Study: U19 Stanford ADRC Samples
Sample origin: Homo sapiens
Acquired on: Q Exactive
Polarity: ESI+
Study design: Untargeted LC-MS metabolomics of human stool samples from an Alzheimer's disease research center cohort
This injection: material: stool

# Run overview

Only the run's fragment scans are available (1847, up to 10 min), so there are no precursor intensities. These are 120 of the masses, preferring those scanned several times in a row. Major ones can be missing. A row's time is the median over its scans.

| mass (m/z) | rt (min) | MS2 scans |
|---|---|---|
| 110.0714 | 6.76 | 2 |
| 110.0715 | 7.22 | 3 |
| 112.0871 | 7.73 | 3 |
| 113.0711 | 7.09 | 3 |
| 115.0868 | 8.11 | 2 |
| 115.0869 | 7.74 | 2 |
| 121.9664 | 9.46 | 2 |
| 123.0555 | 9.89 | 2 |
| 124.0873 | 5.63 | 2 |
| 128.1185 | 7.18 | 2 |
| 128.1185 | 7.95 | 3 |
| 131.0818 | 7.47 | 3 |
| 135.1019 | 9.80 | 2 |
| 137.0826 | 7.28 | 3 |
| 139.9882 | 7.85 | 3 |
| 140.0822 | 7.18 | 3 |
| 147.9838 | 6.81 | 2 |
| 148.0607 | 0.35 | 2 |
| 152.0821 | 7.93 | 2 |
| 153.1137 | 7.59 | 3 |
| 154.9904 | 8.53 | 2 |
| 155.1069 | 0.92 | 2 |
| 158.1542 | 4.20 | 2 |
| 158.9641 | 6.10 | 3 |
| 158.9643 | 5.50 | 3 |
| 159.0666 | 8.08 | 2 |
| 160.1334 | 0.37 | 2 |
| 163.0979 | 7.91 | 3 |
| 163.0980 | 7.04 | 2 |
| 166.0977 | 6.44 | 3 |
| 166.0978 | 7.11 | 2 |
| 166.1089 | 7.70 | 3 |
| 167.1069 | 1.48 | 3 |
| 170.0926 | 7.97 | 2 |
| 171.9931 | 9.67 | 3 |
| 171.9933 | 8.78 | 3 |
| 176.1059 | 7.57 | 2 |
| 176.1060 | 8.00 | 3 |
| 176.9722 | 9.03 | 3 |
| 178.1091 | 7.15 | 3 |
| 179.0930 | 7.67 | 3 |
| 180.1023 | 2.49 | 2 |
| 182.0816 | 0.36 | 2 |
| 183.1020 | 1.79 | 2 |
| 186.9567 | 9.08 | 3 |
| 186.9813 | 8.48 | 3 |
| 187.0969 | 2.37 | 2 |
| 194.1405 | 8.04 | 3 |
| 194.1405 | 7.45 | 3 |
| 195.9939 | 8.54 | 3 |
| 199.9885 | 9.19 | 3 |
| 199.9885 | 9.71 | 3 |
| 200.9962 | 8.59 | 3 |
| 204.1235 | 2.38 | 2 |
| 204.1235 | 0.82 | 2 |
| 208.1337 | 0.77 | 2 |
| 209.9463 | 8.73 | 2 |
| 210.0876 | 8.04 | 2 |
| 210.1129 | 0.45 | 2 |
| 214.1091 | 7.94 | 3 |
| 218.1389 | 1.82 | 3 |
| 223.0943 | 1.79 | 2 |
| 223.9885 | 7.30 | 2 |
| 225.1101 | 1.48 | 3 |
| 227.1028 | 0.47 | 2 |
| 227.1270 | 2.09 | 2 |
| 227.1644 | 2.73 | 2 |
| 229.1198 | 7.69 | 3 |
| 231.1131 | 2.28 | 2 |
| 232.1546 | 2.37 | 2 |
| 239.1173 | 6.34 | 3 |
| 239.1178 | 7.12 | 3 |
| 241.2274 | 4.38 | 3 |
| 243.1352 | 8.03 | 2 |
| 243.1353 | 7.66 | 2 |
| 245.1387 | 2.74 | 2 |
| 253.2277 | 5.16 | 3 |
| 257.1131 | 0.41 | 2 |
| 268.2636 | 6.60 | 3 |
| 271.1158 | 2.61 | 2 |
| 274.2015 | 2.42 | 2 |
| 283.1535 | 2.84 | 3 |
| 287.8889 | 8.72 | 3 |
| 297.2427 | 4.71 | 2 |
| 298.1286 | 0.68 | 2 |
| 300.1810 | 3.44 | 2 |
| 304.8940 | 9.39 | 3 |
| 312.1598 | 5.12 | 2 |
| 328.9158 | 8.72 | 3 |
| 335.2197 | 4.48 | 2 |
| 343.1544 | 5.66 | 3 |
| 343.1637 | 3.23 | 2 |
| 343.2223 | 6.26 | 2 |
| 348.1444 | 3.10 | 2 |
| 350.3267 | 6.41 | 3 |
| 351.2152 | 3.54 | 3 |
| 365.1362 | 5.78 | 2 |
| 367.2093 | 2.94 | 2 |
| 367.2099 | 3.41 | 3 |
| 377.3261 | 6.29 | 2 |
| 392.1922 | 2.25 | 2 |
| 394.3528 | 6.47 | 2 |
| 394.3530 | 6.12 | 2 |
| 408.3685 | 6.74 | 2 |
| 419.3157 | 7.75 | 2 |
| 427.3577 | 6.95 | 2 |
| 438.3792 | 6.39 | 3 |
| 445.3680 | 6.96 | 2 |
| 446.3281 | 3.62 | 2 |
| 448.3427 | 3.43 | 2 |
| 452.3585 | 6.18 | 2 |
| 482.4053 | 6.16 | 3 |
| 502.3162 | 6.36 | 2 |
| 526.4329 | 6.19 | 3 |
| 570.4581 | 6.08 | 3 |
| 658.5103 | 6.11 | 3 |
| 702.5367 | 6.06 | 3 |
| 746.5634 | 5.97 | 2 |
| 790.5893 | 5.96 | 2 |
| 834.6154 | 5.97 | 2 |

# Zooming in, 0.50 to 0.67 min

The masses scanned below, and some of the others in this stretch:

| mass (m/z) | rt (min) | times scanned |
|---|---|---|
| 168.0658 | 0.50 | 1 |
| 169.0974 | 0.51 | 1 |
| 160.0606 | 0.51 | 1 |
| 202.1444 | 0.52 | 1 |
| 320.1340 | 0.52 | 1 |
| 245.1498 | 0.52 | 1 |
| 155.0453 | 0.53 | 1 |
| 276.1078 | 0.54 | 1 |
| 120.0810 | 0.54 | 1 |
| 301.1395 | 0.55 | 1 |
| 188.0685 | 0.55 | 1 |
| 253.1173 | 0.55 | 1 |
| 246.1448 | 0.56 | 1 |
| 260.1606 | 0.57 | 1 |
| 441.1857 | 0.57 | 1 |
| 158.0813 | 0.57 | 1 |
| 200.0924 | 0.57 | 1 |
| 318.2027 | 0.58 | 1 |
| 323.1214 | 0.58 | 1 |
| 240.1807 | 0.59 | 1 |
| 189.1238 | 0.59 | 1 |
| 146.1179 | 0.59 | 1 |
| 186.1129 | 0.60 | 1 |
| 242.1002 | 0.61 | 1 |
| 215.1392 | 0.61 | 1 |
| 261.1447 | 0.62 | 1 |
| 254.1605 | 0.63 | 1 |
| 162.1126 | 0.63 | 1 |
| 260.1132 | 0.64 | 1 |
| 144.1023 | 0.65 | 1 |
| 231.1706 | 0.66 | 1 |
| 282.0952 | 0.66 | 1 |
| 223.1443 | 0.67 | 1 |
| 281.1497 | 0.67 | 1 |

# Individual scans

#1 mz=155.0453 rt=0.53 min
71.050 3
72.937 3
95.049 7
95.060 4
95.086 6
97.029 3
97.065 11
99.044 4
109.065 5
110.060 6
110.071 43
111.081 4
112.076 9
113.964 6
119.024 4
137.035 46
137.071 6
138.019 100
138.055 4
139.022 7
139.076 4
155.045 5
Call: Ion C6H7N2O3+, likely [M+H]+ of C6H6N2O3; structure open. Confidence 0.92.
Fragment ions:
  155.045 precursor
  138.019 C6H4NO3+ (loss of NH3)
  137.035 C6H5N2O2+ (loss of H2O)

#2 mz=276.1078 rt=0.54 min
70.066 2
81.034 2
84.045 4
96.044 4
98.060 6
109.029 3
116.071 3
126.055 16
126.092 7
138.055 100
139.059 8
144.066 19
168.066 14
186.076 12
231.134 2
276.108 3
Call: Ion formula C11H18NO7+; adduct and structure open. Confidence 1.00. Class: Organooxygen compounds.
Fragment ions:
  276.108 precursor
  186.076 C8H12NO4+ (loss of C3H6O3)
  168.066 C8H10NO3+
  144.066 C6H10NO3+
  138.055 C7H8NO2+
  126.092 C7H12NO+
  126.055 C6H8NO2+
  98.060 C5H8NO+

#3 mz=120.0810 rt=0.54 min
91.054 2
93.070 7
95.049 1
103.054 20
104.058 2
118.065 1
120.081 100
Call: Ion formula C8H10N+; adduct and structure open. Confidence 1.00.
Fragment ions:
  120.081 precursor
  103.054 C8H7+ (loss of NH3)
  93.070 C7H9+ (loss of HCN)
  91.054 C7H7+ (loss of CH3N)

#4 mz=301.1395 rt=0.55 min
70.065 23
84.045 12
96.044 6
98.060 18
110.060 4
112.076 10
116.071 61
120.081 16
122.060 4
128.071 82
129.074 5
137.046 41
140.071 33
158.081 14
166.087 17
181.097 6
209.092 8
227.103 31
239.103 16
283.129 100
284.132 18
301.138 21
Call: Ion C13H21N2O6+, likely [M+H]+ of C13H20N2O6; structure open. Confidence 0.80.
Fragment ions:
  301.138 precursor
  283.129 C13H19N2O5+ (loss of H2O)
  239.103 C11H15N2O4+ (loss of C2H6O2)
  227.103 C10H15N2O4+ (loss of C3H6O2)
  209.092 C10H13N2O3+ (loss of C3H8O3)
  181.097 C9H13N2O2+
  166.087 C9H12NO2+
  158.081 C7H12NO3+
  140.071 C7H10NO2+
  128.071 C6H10NO2+
  122.060 C7H8NO+
  120.081 C8H10N+
  116.071 C5H10NO2+
  112.076 C6H10NO+
  110.060 C6H8NO+
  98.060 C5H8NO+
  96.044 C5H6NO+
  84.045 C4H6NO+
  70.065 C4H8N+

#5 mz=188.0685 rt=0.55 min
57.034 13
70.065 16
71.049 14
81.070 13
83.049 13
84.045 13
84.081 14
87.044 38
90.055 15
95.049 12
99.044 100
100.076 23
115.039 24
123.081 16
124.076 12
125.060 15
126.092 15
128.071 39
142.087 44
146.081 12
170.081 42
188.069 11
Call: Tentative composition C9H11NNaO2+. Another ion of the same compound would help confirm this. Confidence 0.84.
Fragment ions:
  188.069 precursor
  128.071 C6H10NO2+ (loss of C3HNa)
  125.060 C7H9O2+ (loss of C2H2NNa)
  124.076 C7H10NO+ (loss of C2HNaO)
  123.081 C8H11O+ (loss of CNNaO)
  115.039 C6H6NNa+•
  100.076 C5H10NO+ (loss of C4HNaO)
  99.044 C5H7O2+ (loss of C4H4NNa)
  95.049 C6H7O+ (loss of C3H4NNaO)
  90.055 C3H8NO2+ (loss of C6H3Na)
  87.044 C4H7O2+
  84.081 C5H10N+
  84.045 C4H6NO+
  83.049 C5H7O+
  81.070 C6H9+
  71.049 C4H7O+
  70.065 C4H8N+
  57.034 C3H5O+

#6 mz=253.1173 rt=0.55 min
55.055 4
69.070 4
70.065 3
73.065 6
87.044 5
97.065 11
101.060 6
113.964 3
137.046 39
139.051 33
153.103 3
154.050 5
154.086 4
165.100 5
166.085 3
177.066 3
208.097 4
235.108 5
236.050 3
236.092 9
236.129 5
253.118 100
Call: Tentative composition C10H18N2NaO4+. Another ion of the same compound would help confirm this. Confidence 0.62.
Fragment ions:
  253.118 precursor
  165.100 C7H14N2NaO+ (loss of C3H4O3)
  154.086 C8H12NO2+ (loss of C2H6NNaO2)
  154.050 C7H8NO3+
  153.103 C8H13N2O+
  139.051 C6H7N2O2+
  101.060 C5H9O2+
  97.065 C6H9O+
  87.044 C4H7O2+
  73.065 C4H9O+
  70.065 C4H8N+
  69.070 C5H9+
  55.055 C4H7+

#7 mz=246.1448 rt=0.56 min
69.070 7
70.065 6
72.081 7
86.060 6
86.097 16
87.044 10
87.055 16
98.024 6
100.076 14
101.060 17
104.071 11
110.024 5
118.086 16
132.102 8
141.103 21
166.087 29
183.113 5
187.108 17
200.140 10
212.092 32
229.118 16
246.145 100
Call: Ion C10H20N3O4+, likely [M+H]+ of C10H19N3O4; structure open. Confidence 0.99. Class: Carboxylic acids and derivatives.
Structure candidates for C10H19N3O4 [M+H]+, most likely first:
  6% Asparaginyl-Isoleucine, CCC(C)C(NC(=O)C(N)CC(N)=O)C(=O)O
  5% Asn-Leu, CC(C)CC(NC(=O)C(N)CC(N)=O)C(=O)O
  89% other
Fragment ions:
  246.145 precursor
  229.118 C10H17N2O4+ (loss of NH3)
  200.140 C9H18N3O2+ (loss of CH2O2)
  187.108 C8H15N2O3+ (loss of C2H5NO)
  183.113 C9H15N2O2+ (loss of CH5NO2)
  166.087 C9H12NO2+
  141.103 C7H13N2O+
  132.102 C6H14NO2+
  118.086 C5H12NO2+
  110.024 C5H4NO2+
  104.071 C4H10NO2+
  101.060 C5H9O2+
  100.076 C5H10NO+
  98.024 C4H4NO2+
  87.055 C3H7N2O+
  87.044 C4H7O2+
  86.097 C5H12N+
  86.060 C4H8NO+
  72.081 C4H10N+
  70.065 C4H8N+
  69.070 C5H9+

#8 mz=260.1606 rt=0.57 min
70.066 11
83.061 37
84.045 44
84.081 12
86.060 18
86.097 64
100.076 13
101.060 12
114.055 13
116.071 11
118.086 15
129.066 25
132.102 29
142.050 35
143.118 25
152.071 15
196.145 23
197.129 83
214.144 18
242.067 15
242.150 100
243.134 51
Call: Ion C11H22N3O4+, likely [M+H]+ of C11H21N3O4; structure open. Confidence 0.94. Class: Carboxylic acids and derivatives.
Structure candidates for C11H21N3O4 [M+H]+, most likely first:
  10% Gln-Ile, CCC(C)C(NC(=O)C(N)CCC(N)=O)C(=O)O
  6% Gln-Leu, CC(C)CC(NC(=O)C(N)CCC(N)=O)C(=O)O
  84% other
Fragment ions:
  243.134 C11H19N2O4+ (loss of NH3)
  242.150 C11H20N3O3+ (loss of H2O)
  197.129 C10H17N2O2+ (loss of CH5NO2)
  196.145 C10H18N3O+ (loss of CH2O2 + H2O)
  152.071 C8H10NO2+
  143.118 C7H15N2O+
  142.050 C6H8NO3+
  132.102 C6H14NO2+
  129.066 C5H9N2O2+
  118.086 C5H12NO2+
  116.071 C5H10NO2+
  114.055 C5H8NO2+
  101.060 C5H9O2+
  100.076 C5H10NO+
  86.097 C5H12N+
  86.060 C4H8NO+
  84.081 C5H10N+
  84.045 C4H6NO+
  83.061 C4H7N2+
  70.066 C4H8N+

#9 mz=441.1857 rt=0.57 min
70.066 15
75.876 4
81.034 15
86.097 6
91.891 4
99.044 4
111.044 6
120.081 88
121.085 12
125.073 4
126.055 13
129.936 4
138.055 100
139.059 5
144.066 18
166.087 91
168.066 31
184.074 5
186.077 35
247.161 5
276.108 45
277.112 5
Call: Ion C20H29N2O9+, likely [M+H]+ of C20H28N2O9; structure open. Confidence 0.97.
Fragment ions:
  276.108 C11H18NO7+
  186.077 C8H12NO4+
  168.066 C8H10NO3+
  166.087 C9H12NO2+
  144.066 C6H10NO3+
  138.055 C7H8NO2+
  126.055 C6H8NO2+
  120.081 C8H10N+
  111.044 C6H7O2+
  99.044 C5H7O2+
  86.097 C5H12N+
  81.034 C5H5O+
  70.066 C4H8N+

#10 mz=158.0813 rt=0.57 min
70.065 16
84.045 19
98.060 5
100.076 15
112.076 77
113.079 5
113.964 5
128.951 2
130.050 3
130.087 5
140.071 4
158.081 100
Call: Ion formula C7H12NO3+; adduct and structure open. Confidence 1.00.
Fragment ions:
  158.081 precursor
  140.071 C7H10NO2+ (loss of H2O)
  130.087 C6H12NO2+ (loss of CO)
  112.076 C6H10NO+ (loss of CH2O2)
  100.076 C5H10NO+ (loss of C2H2O2)
  98.060 C5H8NO+ (loss of C2H4O2)
  84.045 C4H6NO+ (loss of C3H6O2)
  70.065 C4H8N+ (loss of C3H4O3)

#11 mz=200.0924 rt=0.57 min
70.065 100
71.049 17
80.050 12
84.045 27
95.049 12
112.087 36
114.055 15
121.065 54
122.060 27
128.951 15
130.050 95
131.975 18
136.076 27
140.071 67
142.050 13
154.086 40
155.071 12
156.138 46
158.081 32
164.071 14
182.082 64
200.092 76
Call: Ion formula C9H14NO4+; adduct and structure open. Confidence 0.98.
Fragment ions:
  200.092 precursor
  182.082 C9H12NO3+ (loss of H2O)
  164.071 C9H10NO2+ (loss of 2 H2O)
  158.081 C7H12NO3+ (loss of C2H2O)
  155.071 C8H11O3+ (loss of CH3NO)
  154.086 C8H12NO2+ (loss of CH2O2)
  142.050 C6H8NO3+ (loss of C3H6O)
  140.071 C7H10NO2+ (loss of C2H4O2)
  136.076 C8H10NO+ (loss of CH2O2 + H2O)
  130.050 C5H8NO3+ (loss of C4H6O)
  122.060 C7H8NO+ (loss of C2H6O3)
  121.065 C8H9O+ (loss of CH5NO3)
  114.055 C5H8NO2+ (loss of C4H6O2)
  95.049 C6H7O+
  84.045 C4H6NO+
  80.050 C5H6N+
  71.049 C4H7O+
  70.065 C4H8N+

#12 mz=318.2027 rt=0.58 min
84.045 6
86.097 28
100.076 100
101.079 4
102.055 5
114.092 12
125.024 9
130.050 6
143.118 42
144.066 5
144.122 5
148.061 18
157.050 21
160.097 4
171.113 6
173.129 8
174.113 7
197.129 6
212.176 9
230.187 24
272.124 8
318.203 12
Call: Ion C14H28N3O5+, likely [M+H]+ of C14H27N3O5; structure open. A better scan would help confirm this. Confidence 0.85.
Fragment ions:
  318.203 precursor
  230.187 C11H24N3O2+ (loss of C3H4O3)
  212.176 C11H22N3O+
  197.129 C10H17N2O2+
  174.113 C8H16NO3+
  173.129 C8H17N2O2+
  171.113 C8H15N2O2+
  160.097 C7H14NO3+
  157.050 C7H9O4+
  148.061 C5H10NO4+
  144.066 C6H10NO3+
  143.118 C7H15N2O+
  130.050 C5H8NO3+
  125.024 C6H5O3+
  114.092 C6H12NO+
  102.055 C4H8NO2+
  100.076 C5H10NO+
  86.097 C5H12N+
  84.045 C4H6NO+

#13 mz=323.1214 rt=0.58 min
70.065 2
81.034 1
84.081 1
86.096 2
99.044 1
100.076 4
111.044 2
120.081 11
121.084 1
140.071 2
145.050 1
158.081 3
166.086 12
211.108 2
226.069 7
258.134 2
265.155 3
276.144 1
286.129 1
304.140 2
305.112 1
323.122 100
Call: Elutes with scan 4, and the two masses fit one molecule, C13H20N2O6, as [M+H]+ there and [M+Na]+ here. Without that clue: Tentative formulas, best first: C13H20N2NaO6+, score 0.24. Mass differences fit H2O to 305.112. Small ions: 158.081 C7H12NO3+, 145.050 C6H9O4+, 140.071 C7H10NO2+, 120.081 C8H10N+, 111.044 C6H7O2+, 100.076 C5H10NO+, 99.044 C5H7O2+, 86.096 C5H12N+, 84.081 C5H10N+, 81.034 C5H5O+, 70.065 C4H8N+. Commonly read as 120.081 (phenylalanine immonium), though other structures fit.

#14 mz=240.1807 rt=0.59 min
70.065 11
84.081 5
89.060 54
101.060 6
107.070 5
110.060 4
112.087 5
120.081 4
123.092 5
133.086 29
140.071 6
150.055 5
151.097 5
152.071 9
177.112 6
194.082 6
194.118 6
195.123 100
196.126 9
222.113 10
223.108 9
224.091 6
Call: Tentatively 3,6,9,12-Tetraoxatetradecan-1-ol, CCOCCOCCOCCOCCO (C10H22O5, [M+NH4]+). Confidence 0.68. Class: Organooxygen compounds. A better scan would help confirm this.
Structure candidates for C10H22O5 [M+NH4]+, most likely first:
  68% 3,6,9,12-Tetraoxatetradecan-1-ol, CCOCCOCCOCCOCCO
  32% other
Fragment ions:
  195.123 C8H19O5+ (loss of C2H7N)
  177.112 C8H17O4+
  151.097 C6H15O4+ (loss of C4H11NO)
  107.070 C4H11O3+
  101.060 C5H9O2+
  89.060 C4H9O2+

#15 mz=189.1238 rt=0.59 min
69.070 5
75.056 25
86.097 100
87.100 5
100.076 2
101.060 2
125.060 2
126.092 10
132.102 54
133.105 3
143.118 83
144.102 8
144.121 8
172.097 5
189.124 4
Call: Ion C8H17N2O3+, likely [M+H]+ of C8H16N2O3; structure open. Confidence 0.94. Class: Carboxylic acids and derivatives.
Structure candidates for C8H16N2O3 [M+H]+, most likely first:
  15% Gly-Ile, CCC(C)C(NC(=O)CN)C(=O)O
  12% Gly-Leu, CC(C)CC(NC(=O)CN)C(=O)O
  73% other
Fragment ions:
  189.124 precursor
  172.097 C8H14NO3+ (loss of NH3)
  144.102 C7H14NO2+ (loss of CH3NO)
  143.118 C7H15N2O+ (loss of CH2O2)
  132.102 C6H14NO2+ (loss of C2H3NO)
  126.092 C7H12NO+ (loss of CH5NO2)
  86.097 C5H12N+
  75.056 C2H7N2O+
  69.070 C5H9+

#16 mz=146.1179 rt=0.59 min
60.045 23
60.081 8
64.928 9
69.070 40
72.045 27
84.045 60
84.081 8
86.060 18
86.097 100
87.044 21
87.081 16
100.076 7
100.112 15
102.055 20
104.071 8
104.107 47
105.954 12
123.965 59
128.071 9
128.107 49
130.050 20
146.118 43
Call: Ion formula C7H16NO2+; adduct and structure open. Confidence 1.00.
Fragment ions:
  146.118 precursor
  128.107 C7H14NO+ (loss of H2O)
  104.107 C5H14NO+ (loss of C2H2O)
  104.071 C4H10NO2+ (loss of C3H6)
  102.055 C4H8NO2+ (loss of C3H8)
  100.112 C6H14N+ (loss of CH2O2)
  100.076 C5H10NO+ (loss of C2H6O)
  87.081 C5H11O+ (loss of C2H5NO)
  87.044 C4H7O2+ (loss of C3H9N)
  86.097 C5H12N+ (loss of C2H4O2)
  86.060 C4H8NO+ (loss of C3H8O)
  84.081 C5H10N+ (loss of C2H6O2)
  84.045 C4H6NO+
  72.045 C3H6NO+ (loss of C4H10O)
  69.070 C5H9+ (loss of C2H7NO2)
  60.081 C3H10N+ (loss of C4H6O2)
  60.045 C2H6NO+ (loss of C5H10O)

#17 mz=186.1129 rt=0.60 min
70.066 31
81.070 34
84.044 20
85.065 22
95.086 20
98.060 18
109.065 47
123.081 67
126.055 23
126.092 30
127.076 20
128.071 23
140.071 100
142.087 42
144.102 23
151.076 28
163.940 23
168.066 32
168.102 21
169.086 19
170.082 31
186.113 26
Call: Ion formula C9H16NO3+; adduct and structure open. Confidence 0.98.
Fragment ions:
  186.113 precursor
  170.082 C8H12NO3+ (loss of CH4)
  169.086 C9H13O3+ (loss of NH3)
  168.102 C9H14NO2+ (loss of H2O)
  151.076 C9H11O2+ (loss of H2O + NH3)
  144.102 C7H14NO2+ (loss of C2H2O)
  142.087 C7H12NO2+ (loss of C2H4O)
  140.071 C7H10NO2+ (loss of C2H6O)
  128.071 C6H10NO2+ (loss of C3H6O)
  127.076 C7H11O2+ (loss of C2H5NO)
  126.092 C7H12NO+ (loss of C2H4O2)
  126.055 C6H8NO2+ (loss of C3H8O)
  123.081 C8H11O+ (loss of CH5NO2)
  109.065 C7H9O+ (loss of C2H7NO2)
  98.060 C5H8NO+ (loss of C4H8O2)
  95.086 C7H11+ (loss of C2H5NO3)
  85.065 C5H9O+
  84.044 C4H6NO+
  81.070 C6H9+
  70.066 C4H8N+

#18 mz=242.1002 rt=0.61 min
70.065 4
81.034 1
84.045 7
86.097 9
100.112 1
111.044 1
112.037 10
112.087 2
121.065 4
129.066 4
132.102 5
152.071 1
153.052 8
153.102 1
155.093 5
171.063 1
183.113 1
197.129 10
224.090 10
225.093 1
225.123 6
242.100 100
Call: Ion formula C9H17NNaO5+; adduct and structure open. Confidence 1.00.
Fragment ions:
  242.100 precursor
  224.090 C9H15NNaO4+ (loss of H2O)
  171.063 C6H12NaO4+ (loss of C3H5NO)
  153.052 C6H10NaO3+ (loss of C3H7NO2)
  152.071 C8H10NO2+
  132.102 C6H14NO2+
  121.065 C8H9O+
  112.037 C3H7NNaO2+
  111.044 C6H7O2+
  100.112 C6H14N+
  86.097 C5H12N+
  84.045 C4H6NO+
  81.034 C5H5O+
  70.065 C4H8N+

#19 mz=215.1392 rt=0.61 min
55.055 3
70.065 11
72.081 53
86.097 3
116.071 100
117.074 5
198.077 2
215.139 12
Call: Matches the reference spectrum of Valylproline. Formula C10H18N2O3, ion [M+H]+, structure CC(C)C(N)C(=O)N1CCCC1C(=O)O. (Organic acids and derivatives / Carboxylic acids and derivatives).
Fragment ions:
  215.139 precursor
  116.071 C5H10NO2+ (*N1CCCC1C(=O)O)
  86.097 C5H12N+
  72.081 C4H10N+ valine immonium
  70.065 C4H8N+ pyrrolinium (proline/pyrrolidine immonium)
  55.055 C4H7+

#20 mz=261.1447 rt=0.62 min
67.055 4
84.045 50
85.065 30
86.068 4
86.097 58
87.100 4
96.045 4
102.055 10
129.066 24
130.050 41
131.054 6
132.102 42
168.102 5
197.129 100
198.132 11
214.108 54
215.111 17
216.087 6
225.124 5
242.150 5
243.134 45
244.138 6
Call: Ion C11H21N2O5+, likely [M+H]+ of C11H20N2O5; structure open. Confidence 0.94. Class: Carboxylic acids and derivatives.
Structure candidates for C11H20N2O5 [M+H]+, most likely first:
  18% Glu-Leu, CC(C)CC(NC(=O)C(N)CCC(=O)O)C(=O)O
  10% glutamylisoleucine, CCC(C)C(NC(=O)C(N)CCC(=O)O)C(=O)O
  72% other
Fragment ions:
  243.134 C11H19N2O4+ (loss of H2O)
  225.124 C11H17N2O3+ (loss of 2 H2O)
  216.087 C9H14NO5+ (loss of C2H7N)
  214.108 C10H16NO4+ (loss of CH5NO)
  197.129 C10H17N2O2+ (loss of CH2O2 + H2O)
  168.102 C9H14NO2+ (loss of C2H7NO3)
  132.102 C6H14NO2+
  130.050 C5H8NO3+
  129.066 C5H9N2O2+
  102.055 C4H8NO2+
  96.045 C5H6NO+
  86.097 C5H12N+
  85.065 C5H9O+
  84.045 C4H6NO+

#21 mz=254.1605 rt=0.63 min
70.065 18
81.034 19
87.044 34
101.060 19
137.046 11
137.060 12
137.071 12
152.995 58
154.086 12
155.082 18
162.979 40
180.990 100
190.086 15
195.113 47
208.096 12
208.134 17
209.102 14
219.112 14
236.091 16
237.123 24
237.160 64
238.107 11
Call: Mass differences fit C2H7N to 209.102. Small ions: 155.082 C7H11N2O2+, 137.071 C7H9N2O+, 137.046 C5H5N4O+.

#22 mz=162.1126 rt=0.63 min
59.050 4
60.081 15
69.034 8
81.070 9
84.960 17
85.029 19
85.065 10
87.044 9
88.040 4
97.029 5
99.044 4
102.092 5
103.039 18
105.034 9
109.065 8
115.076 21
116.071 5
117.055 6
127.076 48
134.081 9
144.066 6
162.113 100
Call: Ion formula C7H16NO3+; adduct and structure open. Confidence 0.99.
Fragment ions:
  162.113 precursor
  127.076 C7H11O2+ (loss of H2O + NH3)
  117.055 C5H9O3+ (loss of C2H7N)
  115.076 C6H11O2+ (loss of CH5NO)
  109.065 C7H9O+ (loss of 2 H2O + NH3)
  103.039 C4H7O3+ (loss of C3H9N)
  99.044 C5H7O2+
  87.044 C4H7O2+ (loss of C3H9NO)
  85.065 C5H9O+ (loss of C2H7NO2)
  85.029 C4H5O2+
  81.070 C6H9+
  69.034 C4H5O+
  59.050 C3H7O+

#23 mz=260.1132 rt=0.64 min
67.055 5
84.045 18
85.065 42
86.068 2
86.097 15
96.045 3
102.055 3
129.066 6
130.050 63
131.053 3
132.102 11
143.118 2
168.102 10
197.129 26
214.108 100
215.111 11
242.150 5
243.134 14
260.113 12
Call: Ion C11H18NO6+, likely [M+H]+ of C11H17NO6; structure open. Confidence 0.95. Class: Carboxylic acids and derivatives.
Fragment ions:
  260.113 precursor
  214.108 C10H16NO4+ (loss of CH2O2)
  168.102 C9H14NO2+ (loss of C2H4O4)
  132.102 C6H14NO2+
  130.050 C5H8NO3+
  86.097 C5H12N+
  85.065 C5H9O+
  84.045 C4H6NO+
  67.055 C5H7+

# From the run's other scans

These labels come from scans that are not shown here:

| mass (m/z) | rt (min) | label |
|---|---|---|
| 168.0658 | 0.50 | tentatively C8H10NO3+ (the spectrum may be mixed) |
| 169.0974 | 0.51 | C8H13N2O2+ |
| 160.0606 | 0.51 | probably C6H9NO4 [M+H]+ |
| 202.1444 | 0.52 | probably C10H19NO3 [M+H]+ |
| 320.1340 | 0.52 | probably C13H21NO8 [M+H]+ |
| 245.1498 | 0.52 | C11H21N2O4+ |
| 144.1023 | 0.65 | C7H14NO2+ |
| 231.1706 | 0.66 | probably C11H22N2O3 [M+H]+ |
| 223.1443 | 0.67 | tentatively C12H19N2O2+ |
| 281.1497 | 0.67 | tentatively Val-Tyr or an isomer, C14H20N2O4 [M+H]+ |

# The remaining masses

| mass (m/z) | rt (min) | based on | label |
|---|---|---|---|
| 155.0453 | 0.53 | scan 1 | probably C6H6N2O3 [M+H]+ |
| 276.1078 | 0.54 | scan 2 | C11H18NO7+ |
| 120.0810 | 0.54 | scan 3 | C8H10N+ |
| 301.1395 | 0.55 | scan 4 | probably C13H20N2O6 [M+H]+ |
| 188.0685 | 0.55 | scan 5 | tentatively C9H11NNaO2+ |
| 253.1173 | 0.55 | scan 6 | tentatively C10H18N2NaO4+ |
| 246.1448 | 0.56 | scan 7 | probably C10H19N3O4 [M+H]+ |
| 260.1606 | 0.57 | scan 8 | probably C11H21N3O4 [M+H]+ |
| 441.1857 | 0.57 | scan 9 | probably C20H28N2O9 [M+H]+ |
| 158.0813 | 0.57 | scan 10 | C7H12NO3+ |
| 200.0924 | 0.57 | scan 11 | C9H14NO4+ |
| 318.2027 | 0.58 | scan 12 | probably C14H27N3O5 [M+H]+ |
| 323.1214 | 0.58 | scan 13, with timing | probably [M+Na]+ of the molecule that gives 301.1395 (C13H20N2O6) |
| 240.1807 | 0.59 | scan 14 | tentatively 3,6,9,12-Tetraoxatetradecan-1-ol, C10H22O5 [M+NH4]+, usually a lab contaminant |
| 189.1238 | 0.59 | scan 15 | probably C8H16N2O3 [M+H]+ |
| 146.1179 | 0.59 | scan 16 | C7H16NO2+ |
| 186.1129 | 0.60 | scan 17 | C9H16NO3+ |
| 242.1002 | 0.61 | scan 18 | C9H17NNaO5+ |
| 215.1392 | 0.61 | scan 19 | putatively Valylproline, C10H18N2O3 [M+H]+ |
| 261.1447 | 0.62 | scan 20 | probably C11H20N2O5 [M+H]+ |
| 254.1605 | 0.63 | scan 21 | unknown |
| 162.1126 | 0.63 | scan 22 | C7H16NO3+ |
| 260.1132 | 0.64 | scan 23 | probably C11H17NO6 [M+H]+ |
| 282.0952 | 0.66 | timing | probably [M+Na]+ of the molecule that gives 260.1132 (C11H17NO6) |

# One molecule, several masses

- At 0.55 min, 2 masses probably come from one molecule, C13H20N2O6: 301.1395 [M+H]+ and 323.1214 [M+Na]+.
- At 0.64 min, 2 masses probably come from one molecule, C11H17NO6: 260.1132 [M+H]+ and 282.0952 [M+Na]+.